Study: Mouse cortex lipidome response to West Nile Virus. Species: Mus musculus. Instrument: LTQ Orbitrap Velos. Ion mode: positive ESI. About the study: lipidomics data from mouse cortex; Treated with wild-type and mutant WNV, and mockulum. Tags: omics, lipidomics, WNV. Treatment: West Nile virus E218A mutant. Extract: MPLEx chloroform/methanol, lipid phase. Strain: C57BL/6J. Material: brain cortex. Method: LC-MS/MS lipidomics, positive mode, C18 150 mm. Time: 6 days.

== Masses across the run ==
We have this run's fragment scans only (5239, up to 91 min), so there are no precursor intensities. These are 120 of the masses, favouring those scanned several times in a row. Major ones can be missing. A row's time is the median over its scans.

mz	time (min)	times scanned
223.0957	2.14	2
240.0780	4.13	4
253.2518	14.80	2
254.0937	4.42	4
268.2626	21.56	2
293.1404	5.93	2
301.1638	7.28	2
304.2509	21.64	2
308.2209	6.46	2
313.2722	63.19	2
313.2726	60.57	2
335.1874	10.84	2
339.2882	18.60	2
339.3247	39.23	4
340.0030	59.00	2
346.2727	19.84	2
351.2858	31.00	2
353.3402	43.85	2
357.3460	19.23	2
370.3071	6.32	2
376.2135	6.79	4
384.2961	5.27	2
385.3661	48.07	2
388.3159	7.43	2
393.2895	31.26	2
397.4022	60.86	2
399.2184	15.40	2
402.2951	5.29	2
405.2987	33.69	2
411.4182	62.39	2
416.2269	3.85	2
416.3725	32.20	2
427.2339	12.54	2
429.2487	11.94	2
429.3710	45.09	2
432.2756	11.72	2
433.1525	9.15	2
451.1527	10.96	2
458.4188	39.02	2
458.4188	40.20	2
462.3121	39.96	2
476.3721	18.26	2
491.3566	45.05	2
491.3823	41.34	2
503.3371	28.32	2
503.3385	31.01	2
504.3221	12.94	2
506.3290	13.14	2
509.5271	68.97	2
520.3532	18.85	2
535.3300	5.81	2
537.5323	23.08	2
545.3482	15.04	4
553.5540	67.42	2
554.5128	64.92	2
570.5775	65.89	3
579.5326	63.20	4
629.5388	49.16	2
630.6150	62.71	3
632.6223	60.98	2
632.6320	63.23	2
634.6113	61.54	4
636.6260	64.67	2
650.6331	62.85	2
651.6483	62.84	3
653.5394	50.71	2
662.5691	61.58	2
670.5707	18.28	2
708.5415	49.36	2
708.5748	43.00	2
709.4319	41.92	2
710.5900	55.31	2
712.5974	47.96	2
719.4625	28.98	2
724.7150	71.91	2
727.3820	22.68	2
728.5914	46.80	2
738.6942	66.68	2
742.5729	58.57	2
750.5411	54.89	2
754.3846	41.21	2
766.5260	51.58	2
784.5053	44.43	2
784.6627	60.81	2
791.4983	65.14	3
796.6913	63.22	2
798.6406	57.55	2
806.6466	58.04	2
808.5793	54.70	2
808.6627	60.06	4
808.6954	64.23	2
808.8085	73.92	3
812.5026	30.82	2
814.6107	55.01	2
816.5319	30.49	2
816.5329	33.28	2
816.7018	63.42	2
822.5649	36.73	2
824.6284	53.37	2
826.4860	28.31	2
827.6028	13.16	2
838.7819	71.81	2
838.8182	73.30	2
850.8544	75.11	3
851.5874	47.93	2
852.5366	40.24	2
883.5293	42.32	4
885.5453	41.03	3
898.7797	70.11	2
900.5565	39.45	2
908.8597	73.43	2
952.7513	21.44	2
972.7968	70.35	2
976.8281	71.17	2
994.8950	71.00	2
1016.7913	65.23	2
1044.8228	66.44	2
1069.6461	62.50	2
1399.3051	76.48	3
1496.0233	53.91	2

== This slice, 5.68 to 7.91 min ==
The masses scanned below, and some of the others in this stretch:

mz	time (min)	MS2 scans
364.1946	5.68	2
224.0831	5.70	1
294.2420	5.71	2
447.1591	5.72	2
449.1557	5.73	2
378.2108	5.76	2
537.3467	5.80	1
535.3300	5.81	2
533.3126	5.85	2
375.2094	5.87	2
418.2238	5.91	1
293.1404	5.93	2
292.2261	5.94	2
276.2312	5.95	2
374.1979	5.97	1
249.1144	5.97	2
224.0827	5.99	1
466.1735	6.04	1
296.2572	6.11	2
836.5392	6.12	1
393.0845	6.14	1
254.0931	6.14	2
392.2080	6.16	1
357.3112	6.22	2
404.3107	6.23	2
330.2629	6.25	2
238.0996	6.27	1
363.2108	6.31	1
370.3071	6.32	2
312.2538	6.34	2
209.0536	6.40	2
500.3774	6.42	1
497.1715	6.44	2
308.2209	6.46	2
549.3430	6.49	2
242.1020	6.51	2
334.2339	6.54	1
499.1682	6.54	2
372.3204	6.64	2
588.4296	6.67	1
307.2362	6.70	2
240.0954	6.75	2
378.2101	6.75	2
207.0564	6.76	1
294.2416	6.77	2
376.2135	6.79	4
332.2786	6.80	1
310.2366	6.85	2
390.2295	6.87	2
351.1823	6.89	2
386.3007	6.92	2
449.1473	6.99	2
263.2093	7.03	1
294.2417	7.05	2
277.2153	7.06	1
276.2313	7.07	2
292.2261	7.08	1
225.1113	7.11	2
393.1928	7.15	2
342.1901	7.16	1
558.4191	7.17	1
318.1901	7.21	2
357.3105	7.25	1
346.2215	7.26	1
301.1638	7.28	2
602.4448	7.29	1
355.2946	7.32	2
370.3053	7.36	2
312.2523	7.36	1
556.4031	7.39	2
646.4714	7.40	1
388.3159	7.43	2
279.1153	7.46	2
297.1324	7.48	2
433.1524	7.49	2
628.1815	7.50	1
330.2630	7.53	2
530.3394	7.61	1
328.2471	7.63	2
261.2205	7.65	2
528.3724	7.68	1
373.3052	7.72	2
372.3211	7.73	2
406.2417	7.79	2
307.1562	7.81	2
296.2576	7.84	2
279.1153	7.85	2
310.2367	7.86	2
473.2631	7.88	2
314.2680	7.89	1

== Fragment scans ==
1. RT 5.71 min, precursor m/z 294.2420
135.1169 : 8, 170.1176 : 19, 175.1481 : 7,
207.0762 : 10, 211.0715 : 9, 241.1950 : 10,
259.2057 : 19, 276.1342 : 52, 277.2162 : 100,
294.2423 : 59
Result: The ion is C18H32NO2+. (p = 0.98).
Peak formulas, by exact mass: 294.2423 precursor; 277.2162 C18H29O2+; 259.2057 C18H27O+; 241.1950 C18H25+; 175.1481 C13H19+; 170.1176 C9H16NO2+; 135.1169 C10H15+

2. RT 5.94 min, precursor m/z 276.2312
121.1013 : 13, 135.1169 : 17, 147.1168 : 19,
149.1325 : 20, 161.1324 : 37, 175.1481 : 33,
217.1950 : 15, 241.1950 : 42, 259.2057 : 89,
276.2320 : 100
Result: The ion is C18H30NO+. (p = 0.98).
Peak formulas, by exact mass: 276.2320 precursor; 259.2057 C18H27O+; 241.1950 C18H25+; 217.1950 C16H25+; 175.1481 C13H19+; 161.1324 C12H17+; 149.1325 C11H17+; 147.1168 C11H15+; 135.1169 C10H15+; 121.1013 C9H13+

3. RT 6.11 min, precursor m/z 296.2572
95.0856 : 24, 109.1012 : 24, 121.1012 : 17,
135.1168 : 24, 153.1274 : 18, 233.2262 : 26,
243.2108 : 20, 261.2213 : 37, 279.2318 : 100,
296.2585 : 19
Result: The ion is C18H34NO2+. (p = 1.00).
Peak formulas, by exact mass: 296.2585 precursor; 279.2318 C18H31O2+; 261.2213 C18H29O+; 243.2108 C18H27+; 233.2262 C17H29+; 153.1274 C10H17O+; 135.1168 C10H15+; 121.1012 C9H13+; 109.1012 C8H13+; 95.0856 C7H11+

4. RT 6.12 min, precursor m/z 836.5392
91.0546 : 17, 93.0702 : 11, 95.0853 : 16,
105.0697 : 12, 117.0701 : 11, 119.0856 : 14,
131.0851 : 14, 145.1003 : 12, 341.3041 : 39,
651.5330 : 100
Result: Lipid: PS 40:6 (C46H78NO10P, [M+H]+).
Peak formulas, by exact mass: 341.3041 C21H41O3+; 145.1003 C11H13+; 131.0851 C10H11+; 119.0856 C9H11+; 117.0701 C9H9+; 105.0697 C8H9+; 95.0853 C7H11+; 93.0702 C7H9+; 91.0546 C7H7+

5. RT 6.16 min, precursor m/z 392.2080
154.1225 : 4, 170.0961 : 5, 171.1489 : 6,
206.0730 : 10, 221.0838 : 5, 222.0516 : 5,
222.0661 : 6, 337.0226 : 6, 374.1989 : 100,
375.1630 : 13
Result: The ion is C21H31ClN3O2+. (p = 0.93).
Peak formulas, by exact mass: 374.1989 C21H29ClN3O+; 221.0838 C12H14ClN2+; 206.0730 C12H13ClN+; 171.1489 C9H19N2O+; 170.0961 C12H12N+

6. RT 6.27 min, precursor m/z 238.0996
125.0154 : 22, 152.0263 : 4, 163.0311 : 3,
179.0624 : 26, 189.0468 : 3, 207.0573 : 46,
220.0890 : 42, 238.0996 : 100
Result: C13H16ClNO, seen as [M+H]+. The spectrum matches Ketamine, CNC1(c2ccccc2Cl)CCCCC1=O (MSI level 2). Compound class: Benzene and substituted derivatives.
Peak formulas, by exact mass: 238.0996 precursor; 220.0890 C13H15ClN+; 207.0573 C12H12ClO+; 189.0468 C12H10Cl+; 179.0624 C11H12Cl+; 163.0311 C10H8Cl+; 152.0263 C8H7ClN+; 125.0154 C7H6Cl+ chlorobenzyl

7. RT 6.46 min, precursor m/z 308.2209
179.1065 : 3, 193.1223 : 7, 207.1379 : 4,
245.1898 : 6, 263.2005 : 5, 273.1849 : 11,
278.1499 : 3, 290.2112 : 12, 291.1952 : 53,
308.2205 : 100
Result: The ion is C18H30NO3+. (p = 0.96).
Peak formulas, by exact mass: 308.2205 precursor; 291.1952 C18H27O3+; 290.2112 C18H28NO2+; 273.1849 C18H25O2+; 263.2005 C17H27O2+; 245.1898 C17H25O+; 207.1379 C13H19O2+; 193.1223 C12H17O2+; 179.1065 C11H15O2+

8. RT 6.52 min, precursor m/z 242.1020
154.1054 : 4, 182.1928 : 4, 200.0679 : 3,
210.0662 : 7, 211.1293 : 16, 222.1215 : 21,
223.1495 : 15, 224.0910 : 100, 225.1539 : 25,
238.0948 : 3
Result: Tentative composition C11H16NO5+. A better scan would help confirm this. (p = 0.75).
Peak formulas, by exact mass: 224.0910 C11H14NO4+

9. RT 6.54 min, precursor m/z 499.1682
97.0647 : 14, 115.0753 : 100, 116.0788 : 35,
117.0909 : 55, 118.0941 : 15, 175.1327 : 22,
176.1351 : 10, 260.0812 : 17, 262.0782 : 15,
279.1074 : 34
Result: Low-mass fragments fit 117.0909 C6H13O2+, 115.0753 C6H11O2+, 97.0647 C6H9O+. No confident formula. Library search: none.

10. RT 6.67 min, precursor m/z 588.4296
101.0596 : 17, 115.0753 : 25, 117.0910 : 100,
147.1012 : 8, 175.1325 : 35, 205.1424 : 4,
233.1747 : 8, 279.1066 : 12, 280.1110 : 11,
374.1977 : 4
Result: Low-mass fragments fit 117.0910 C6H13O2+, 115.0753 C6H11O2+, 101.0596 C5H9O2+. No confident formula. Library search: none.

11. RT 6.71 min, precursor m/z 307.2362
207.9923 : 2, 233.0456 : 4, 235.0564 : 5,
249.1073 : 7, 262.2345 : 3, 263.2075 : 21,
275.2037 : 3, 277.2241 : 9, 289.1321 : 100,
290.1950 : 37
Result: Tentative composition C18H31N2O2+. A better scan would help confirm this. Some main peaks are unassigned, so the spectrum may be mixed.

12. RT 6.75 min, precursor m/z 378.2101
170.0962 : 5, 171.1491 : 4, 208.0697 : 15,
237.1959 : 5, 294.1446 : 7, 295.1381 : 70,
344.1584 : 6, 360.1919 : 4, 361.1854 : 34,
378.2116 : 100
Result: Losses from the precursor: NH3 to 361.1854. Low-mass fragments fit 171.1491 C9H19N2O+, 170.0962 C12H12N+. Candidate ion formulas, none certain: C16H29N5NaO4+ 0.35. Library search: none.

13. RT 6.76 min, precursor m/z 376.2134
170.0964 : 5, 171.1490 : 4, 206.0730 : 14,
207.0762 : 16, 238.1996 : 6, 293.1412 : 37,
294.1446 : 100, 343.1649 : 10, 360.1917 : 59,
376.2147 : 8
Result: Tentative composition C21H31ClN3O+. A better scan would help confirm this. Some main peaks are unassigned, so the spectrum may be mixed.

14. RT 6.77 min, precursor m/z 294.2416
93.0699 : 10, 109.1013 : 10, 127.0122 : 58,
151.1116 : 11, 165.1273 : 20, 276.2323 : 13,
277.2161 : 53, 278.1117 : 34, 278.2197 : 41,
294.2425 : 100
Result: The ion is C18H32NO2+. (p = 0.99).
Peak formulas, by exact mass: 294.2425 precursor; 277.2161 C18H29O2+; 276.2323 C18H30NO+; 165.1273 C11H17O+; 151.1116 C10H15O+; 109.1013 C8H13+; 93.0699 C7H9+

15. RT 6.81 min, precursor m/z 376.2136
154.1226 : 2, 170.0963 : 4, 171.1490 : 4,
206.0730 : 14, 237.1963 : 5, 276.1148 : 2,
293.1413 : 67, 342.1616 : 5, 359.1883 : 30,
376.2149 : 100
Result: Likely formula C21H30ClN3O ([M+H]+, ion C21H31ClN3O+). (p = 0.78).
Peak formulas, by exact mass: 376.2149 precursor; 359.1883 C21H28ClN2O+; 293.1413 C16H22ClN2O+; 237.1963 C14H25N2O+; 206.0730 C12H13ClN+; 171.1490 C9H19N2O+; 170.0963 C12H12N+

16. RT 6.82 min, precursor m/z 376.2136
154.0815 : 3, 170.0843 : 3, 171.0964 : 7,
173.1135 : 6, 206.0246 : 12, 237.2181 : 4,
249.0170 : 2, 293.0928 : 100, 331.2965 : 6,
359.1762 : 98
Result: Tentative composition C21H31ClN3O+. A better scan would help confirm this.

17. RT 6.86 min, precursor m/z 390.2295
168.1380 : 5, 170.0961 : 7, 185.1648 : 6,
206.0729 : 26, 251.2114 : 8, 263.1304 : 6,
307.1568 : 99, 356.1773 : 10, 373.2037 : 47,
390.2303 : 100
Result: Losses from the precursor: NH3 to 373.2037. Candidate ion formulas, none certain: C22H33ClN3O+ 0.55. Top candidate: [M+H]+ of C22H32ClN3O. Assuming C22H33ClN3O+: assigned product ions: 373.2037 C22H30ClN2O+, 307.1568 C17H24ClN2O+, 263.1304 C15H20ClN2+, 251.2114 C15H27N2O+, 206.0729 C12H13ClN+, 185.1648 C10H21N2O+, 170.0961 C12H12N+, 168.1380 C10H18NO+. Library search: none.

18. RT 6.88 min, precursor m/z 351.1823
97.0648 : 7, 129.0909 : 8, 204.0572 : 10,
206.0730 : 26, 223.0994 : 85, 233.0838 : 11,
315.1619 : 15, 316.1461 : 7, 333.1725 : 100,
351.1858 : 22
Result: Likely formula C19H27ClN2O2 ([M+H]+, ion C19H28ClN2O2+). (p = 0.88).
Peak formulas, by exact mass: 351.1858 precursor; 333.1725 C19H26ClN2O+; 316.1461 C19H23ClNO+; 315.1619 C19H24ClN2+; 233.0838 C13H14ClN2+; 223.0994 C12H16ClN2+; 206.0730 C12H13ClN+; 204.0572 C12H11ClN+; 129.0909 C7H13O2+; 97.0648 C6H9O+

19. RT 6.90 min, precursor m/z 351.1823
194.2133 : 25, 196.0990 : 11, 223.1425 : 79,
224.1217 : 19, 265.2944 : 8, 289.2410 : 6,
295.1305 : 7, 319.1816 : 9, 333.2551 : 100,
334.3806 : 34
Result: The ion is C19H28ClN2O2+. A better scan would help confirm this.

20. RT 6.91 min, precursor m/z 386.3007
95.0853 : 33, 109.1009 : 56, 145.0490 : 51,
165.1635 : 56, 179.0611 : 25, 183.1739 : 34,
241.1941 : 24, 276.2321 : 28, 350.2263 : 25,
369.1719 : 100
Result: Low-mass fragments fit 165.1635 C12H21+, 109.1009 C8H13+, 95.0853 C7H11+. No confident formula. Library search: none.

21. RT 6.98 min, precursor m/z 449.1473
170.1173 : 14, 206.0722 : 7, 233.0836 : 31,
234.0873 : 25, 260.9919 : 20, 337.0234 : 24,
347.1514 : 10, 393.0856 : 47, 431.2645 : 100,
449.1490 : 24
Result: Losses from the precursor: C4H8 to 393.0856. No confident formula. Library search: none.

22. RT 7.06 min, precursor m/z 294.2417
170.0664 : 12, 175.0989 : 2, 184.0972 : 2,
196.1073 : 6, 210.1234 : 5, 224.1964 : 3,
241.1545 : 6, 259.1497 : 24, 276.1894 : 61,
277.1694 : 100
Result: The ion is C18H32NO2+. A better scan would help confirm this. Some main peaks are unassigned, so the spectrum may be mixed.

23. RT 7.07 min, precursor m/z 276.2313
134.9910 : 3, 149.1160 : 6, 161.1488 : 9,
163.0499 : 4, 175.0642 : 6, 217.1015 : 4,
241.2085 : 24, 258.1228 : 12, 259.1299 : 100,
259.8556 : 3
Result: The ion is C18H30NO+. A better scan would help confirm this. Some main peaks are unassigned, so the spectrum may be mixed.

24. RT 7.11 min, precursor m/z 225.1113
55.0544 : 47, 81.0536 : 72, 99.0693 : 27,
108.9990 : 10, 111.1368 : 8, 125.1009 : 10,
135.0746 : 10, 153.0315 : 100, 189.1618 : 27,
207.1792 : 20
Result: Tentative composition C12H17O4+. This spectrum alone may not be enough to confirm it. Some main peaks are unassigned, so the spectrum may be mixed.

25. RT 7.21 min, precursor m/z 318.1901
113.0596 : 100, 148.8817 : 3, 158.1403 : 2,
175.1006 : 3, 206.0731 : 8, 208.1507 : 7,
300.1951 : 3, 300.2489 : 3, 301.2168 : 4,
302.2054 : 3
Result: Tentative composition C15H28NO6+. A better scan would help confirm this. (p = 0.83).
Peak formulas, by exact mass: 113.0596 C6H9O2+

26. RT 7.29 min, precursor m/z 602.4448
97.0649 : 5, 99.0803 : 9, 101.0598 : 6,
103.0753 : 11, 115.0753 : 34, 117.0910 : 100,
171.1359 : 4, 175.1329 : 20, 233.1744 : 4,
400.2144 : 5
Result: Likely formula C29H60O11 ([M+NH4]+, ion C29H64NO11+). (p = 0.88).
Ranked candidates for C29H60O11 [M+NH4]+: CC(O)COC(C)COC(C)COC(C)COC(C)COC(C)COC(C)COC(C)COC(C)COCCO (in silico): 13%; CC(CO)OCC(C)OCC(C)OCC(C)OCC(C)OCC(C)OCC(C)OCC(C)OCC(C)OCCO (in silico): 7%; CCOCC(O)COC(C)COC(C)COC(C)COC(C)COC(C)COC(C)COC(C)COC(C)CO: 6%; other: 74%
Peak formulas, by exact mass: 175.1329 C9H19O3+; 117.0910 C6H13O2+; 115.0753 C6H11O2+; 103.0753 C5H11O2+; 101.0598 C5H9O2+; 99.0803 C6H11O+; 97.0649 C6H9O+

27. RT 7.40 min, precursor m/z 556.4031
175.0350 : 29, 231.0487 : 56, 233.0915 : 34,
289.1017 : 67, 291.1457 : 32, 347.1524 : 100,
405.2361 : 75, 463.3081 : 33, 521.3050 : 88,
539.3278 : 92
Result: The ion is C27H58NO10+. A better scan would help confirm this. Some main peaks are unassigned, so the spectrum may be mixed.

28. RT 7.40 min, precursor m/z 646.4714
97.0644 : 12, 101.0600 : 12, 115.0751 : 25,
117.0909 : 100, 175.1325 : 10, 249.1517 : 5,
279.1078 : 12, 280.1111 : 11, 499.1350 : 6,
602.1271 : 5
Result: Low-mass fragments fit 117.0909 C6H13O2+, 115.0751 C6H11O2+, 101.0600 C5H9O2+. No confident formula. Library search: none.

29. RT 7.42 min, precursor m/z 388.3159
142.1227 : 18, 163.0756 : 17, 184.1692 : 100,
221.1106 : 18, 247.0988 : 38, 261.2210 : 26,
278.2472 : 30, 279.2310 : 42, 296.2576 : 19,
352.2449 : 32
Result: Low-mass fragments fit 142.1227 C8H16NO+. No confident formula. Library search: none.

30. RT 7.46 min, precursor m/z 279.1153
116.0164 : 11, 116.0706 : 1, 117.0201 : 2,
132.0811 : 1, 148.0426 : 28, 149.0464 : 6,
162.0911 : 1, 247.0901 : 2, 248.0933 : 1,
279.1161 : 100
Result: Level 4: C14H19N2O2S+.
Peak formulas, by exact mass: 279.1161 precursor; 247.0901 C13H15N2OS+; 148.0426 C5H10NO2S+; 116.0706 C5H10NO2+; 116.0164 C4H6NOS+

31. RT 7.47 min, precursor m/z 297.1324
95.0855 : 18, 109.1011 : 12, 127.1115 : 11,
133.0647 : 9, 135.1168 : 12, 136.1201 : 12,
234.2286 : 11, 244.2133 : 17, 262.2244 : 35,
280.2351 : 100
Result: Low-mass fragments fit 135.1168 C10H15+, 127.1115 C8H15O+, 109.1011 C8H13+, 95.0855 C7H11+. No confident formula. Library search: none.

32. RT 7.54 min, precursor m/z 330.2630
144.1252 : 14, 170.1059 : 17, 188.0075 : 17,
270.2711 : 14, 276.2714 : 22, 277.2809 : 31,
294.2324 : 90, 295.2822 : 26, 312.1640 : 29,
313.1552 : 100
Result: The ion is C18H36NO4+. A better scan would help confirm this. Some main peaks are unassigned, so the spectrum may be mixed.

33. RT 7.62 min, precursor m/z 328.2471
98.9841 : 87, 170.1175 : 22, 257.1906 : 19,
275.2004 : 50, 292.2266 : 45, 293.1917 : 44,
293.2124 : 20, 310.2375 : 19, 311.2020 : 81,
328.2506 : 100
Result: Tentative composition C18H34NO4+. A better scan would help confirm this.

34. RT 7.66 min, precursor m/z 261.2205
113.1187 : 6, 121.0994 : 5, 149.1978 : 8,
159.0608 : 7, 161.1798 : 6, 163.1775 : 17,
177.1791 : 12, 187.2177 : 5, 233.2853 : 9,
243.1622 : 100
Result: The ion is C18H29O+. A better scan would help confirm this. Some main peaks are unassigned, so the spectrum may be mixed.

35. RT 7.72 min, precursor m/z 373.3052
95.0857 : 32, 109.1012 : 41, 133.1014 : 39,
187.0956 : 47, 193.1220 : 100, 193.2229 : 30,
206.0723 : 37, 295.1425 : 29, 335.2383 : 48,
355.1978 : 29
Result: Low-mass fragments fit 133.1014 C10H13+, 109.1012 C8H13+, 95.0857 C7H11+. No confident formula. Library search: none.

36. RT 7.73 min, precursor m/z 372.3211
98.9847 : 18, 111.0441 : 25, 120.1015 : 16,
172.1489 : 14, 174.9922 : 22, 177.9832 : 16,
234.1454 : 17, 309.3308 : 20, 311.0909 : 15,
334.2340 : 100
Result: Low-mass fragments fit 120.1015 C5H14NO2+, 111.0441 C6H7O2+. No confident formula. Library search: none.

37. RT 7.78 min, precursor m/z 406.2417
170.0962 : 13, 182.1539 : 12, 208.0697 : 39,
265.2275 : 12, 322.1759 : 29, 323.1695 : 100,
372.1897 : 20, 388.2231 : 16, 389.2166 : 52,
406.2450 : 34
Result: Losses from the precursor: NH3 to 389.2166. Low-mass fragments fit 170.0962 C12H12N+. No confident formula. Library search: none.

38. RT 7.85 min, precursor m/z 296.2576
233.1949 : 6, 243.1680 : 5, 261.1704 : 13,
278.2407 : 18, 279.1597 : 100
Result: Tentative composition C18H34NO2+. Some main peaks are unassigned, so the spectrum may be mixed.

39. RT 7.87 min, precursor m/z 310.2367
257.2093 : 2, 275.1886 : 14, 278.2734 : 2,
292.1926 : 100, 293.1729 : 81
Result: Tentative composition C18H32NO3+. This ion alone may not settle the call. Some main peaks are unassigned, so the spectrum may be mixed.

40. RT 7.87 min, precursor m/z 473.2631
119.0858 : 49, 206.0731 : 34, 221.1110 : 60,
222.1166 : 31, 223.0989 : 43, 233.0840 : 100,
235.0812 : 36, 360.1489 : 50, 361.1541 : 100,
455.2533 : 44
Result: Losses from the precursor: H2O to 455.2533. Low-mass fragments fit 119.0858 C9H11+. No confident formula. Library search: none.

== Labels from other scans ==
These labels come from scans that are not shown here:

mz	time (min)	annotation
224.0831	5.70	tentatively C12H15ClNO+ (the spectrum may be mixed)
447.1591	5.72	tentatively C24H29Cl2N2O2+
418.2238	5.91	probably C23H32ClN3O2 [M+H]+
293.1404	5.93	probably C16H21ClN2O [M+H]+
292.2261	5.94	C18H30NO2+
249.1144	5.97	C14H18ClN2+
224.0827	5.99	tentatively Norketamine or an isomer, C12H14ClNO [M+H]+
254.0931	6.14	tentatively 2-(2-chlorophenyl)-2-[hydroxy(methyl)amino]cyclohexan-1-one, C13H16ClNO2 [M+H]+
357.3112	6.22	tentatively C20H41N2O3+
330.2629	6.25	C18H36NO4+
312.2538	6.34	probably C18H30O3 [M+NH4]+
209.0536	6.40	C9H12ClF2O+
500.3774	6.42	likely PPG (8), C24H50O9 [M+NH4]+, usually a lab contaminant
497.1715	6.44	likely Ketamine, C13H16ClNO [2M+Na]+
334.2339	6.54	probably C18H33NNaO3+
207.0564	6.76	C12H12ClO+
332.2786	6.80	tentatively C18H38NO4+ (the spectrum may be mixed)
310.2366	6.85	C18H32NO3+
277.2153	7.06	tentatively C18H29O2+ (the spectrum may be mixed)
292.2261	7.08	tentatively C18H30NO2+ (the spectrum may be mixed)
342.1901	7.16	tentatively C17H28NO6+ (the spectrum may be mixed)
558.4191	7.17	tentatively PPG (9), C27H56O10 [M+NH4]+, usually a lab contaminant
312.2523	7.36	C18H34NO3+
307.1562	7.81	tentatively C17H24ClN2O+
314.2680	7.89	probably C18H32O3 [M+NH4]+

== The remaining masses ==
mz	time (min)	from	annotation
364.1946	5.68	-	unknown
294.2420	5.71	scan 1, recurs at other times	C18H32NO2+ (perhaps background, or a peak's tail)
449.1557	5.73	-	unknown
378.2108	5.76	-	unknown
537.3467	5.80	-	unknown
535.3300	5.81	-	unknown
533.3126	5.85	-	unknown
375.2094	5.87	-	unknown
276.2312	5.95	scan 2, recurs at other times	C18H30NO+ (perhaps background, or a peak's tail)
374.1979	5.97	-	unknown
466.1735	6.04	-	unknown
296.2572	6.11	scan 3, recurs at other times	C18H34NO2+ (perhaps background, or a peak's tail)
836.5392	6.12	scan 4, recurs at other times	PS 40:6, C46H78NO10P [M+H]+ (perhaps background, or a peak's tail)
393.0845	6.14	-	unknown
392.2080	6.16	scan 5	C21H31ClN3O2+
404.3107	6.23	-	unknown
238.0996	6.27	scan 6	putatively Ketamine, C13H16ClNO [M+H]+
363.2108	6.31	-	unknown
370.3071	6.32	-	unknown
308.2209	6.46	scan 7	C18H30NO3+
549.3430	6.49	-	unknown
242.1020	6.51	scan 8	tentatively C11H16NO5+
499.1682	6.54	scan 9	unknown
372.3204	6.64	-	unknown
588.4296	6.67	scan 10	unknown
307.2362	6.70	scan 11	tentatively C18H31N2O2+ (the spectrum may be mixed)
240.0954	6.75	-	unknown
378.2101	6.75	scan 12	unknown
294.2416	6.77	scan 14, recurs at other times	C18H32NO2+ (perhaps background, or a peak's tail)
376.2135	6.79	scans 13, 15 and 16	probably C21H30ClN3O [M+H]+
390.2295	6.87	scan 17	unknown
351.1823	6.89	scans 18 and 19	probably C19H27ClN2O2 [M+H]+
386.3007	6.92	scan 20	unknown
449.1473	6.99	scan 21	unknown
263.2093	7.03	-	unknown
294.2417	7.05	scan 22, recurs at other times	probably C18H32NO2+ (the spectrum may be mixed) (perhaps background, or a peak's tail)
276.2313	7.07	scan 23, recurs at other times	probably C18H30NO+ (the spectrum may be mixed) (perhaps background, or a peak's tail)
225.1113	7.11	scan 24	tentatively C12H17O4+ (the spectrum may be mixed)
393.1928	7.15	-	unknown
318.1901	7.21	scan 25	tentatively C15H28NO6+
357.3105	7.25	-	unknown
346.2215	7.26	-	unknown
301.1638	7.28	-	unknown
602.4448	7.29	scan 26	probably C29H60O11 [M+NH4]+
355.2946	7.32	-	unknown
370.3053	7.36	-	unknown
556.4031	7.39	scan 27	probably C27H58NO10+ (the spectrum may be mixed)
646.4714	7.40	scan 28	unknown
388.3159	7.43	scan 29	unknown
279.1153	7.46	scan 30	C14H19N2O2S+
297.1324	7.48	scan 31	unknown
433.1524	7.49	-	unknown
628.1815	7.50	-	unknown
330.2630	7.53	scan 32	probably C18H36NO4+ (the spectrum may be mixed)
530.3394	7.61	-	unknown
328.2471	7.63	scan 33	tentatively C18H34NO4+
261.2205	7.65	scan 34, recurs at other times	probably C18H29O+ (the spectrum may be mixed) (perhaps background, or a peak's tail)
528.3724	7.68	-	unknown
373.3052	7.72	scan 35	unknown
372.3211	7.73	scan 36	unknown
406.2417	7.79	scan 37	unknown
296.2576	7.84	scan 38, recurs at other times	tentatively C18H34NO2+ (the spectrum may be mixed) (perhaps background, or a peak's tail)
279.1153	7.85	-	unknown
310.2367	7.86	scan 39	tentatively C18H32NO3+ (the spectrum may be mixed)
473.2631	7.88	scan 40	unknown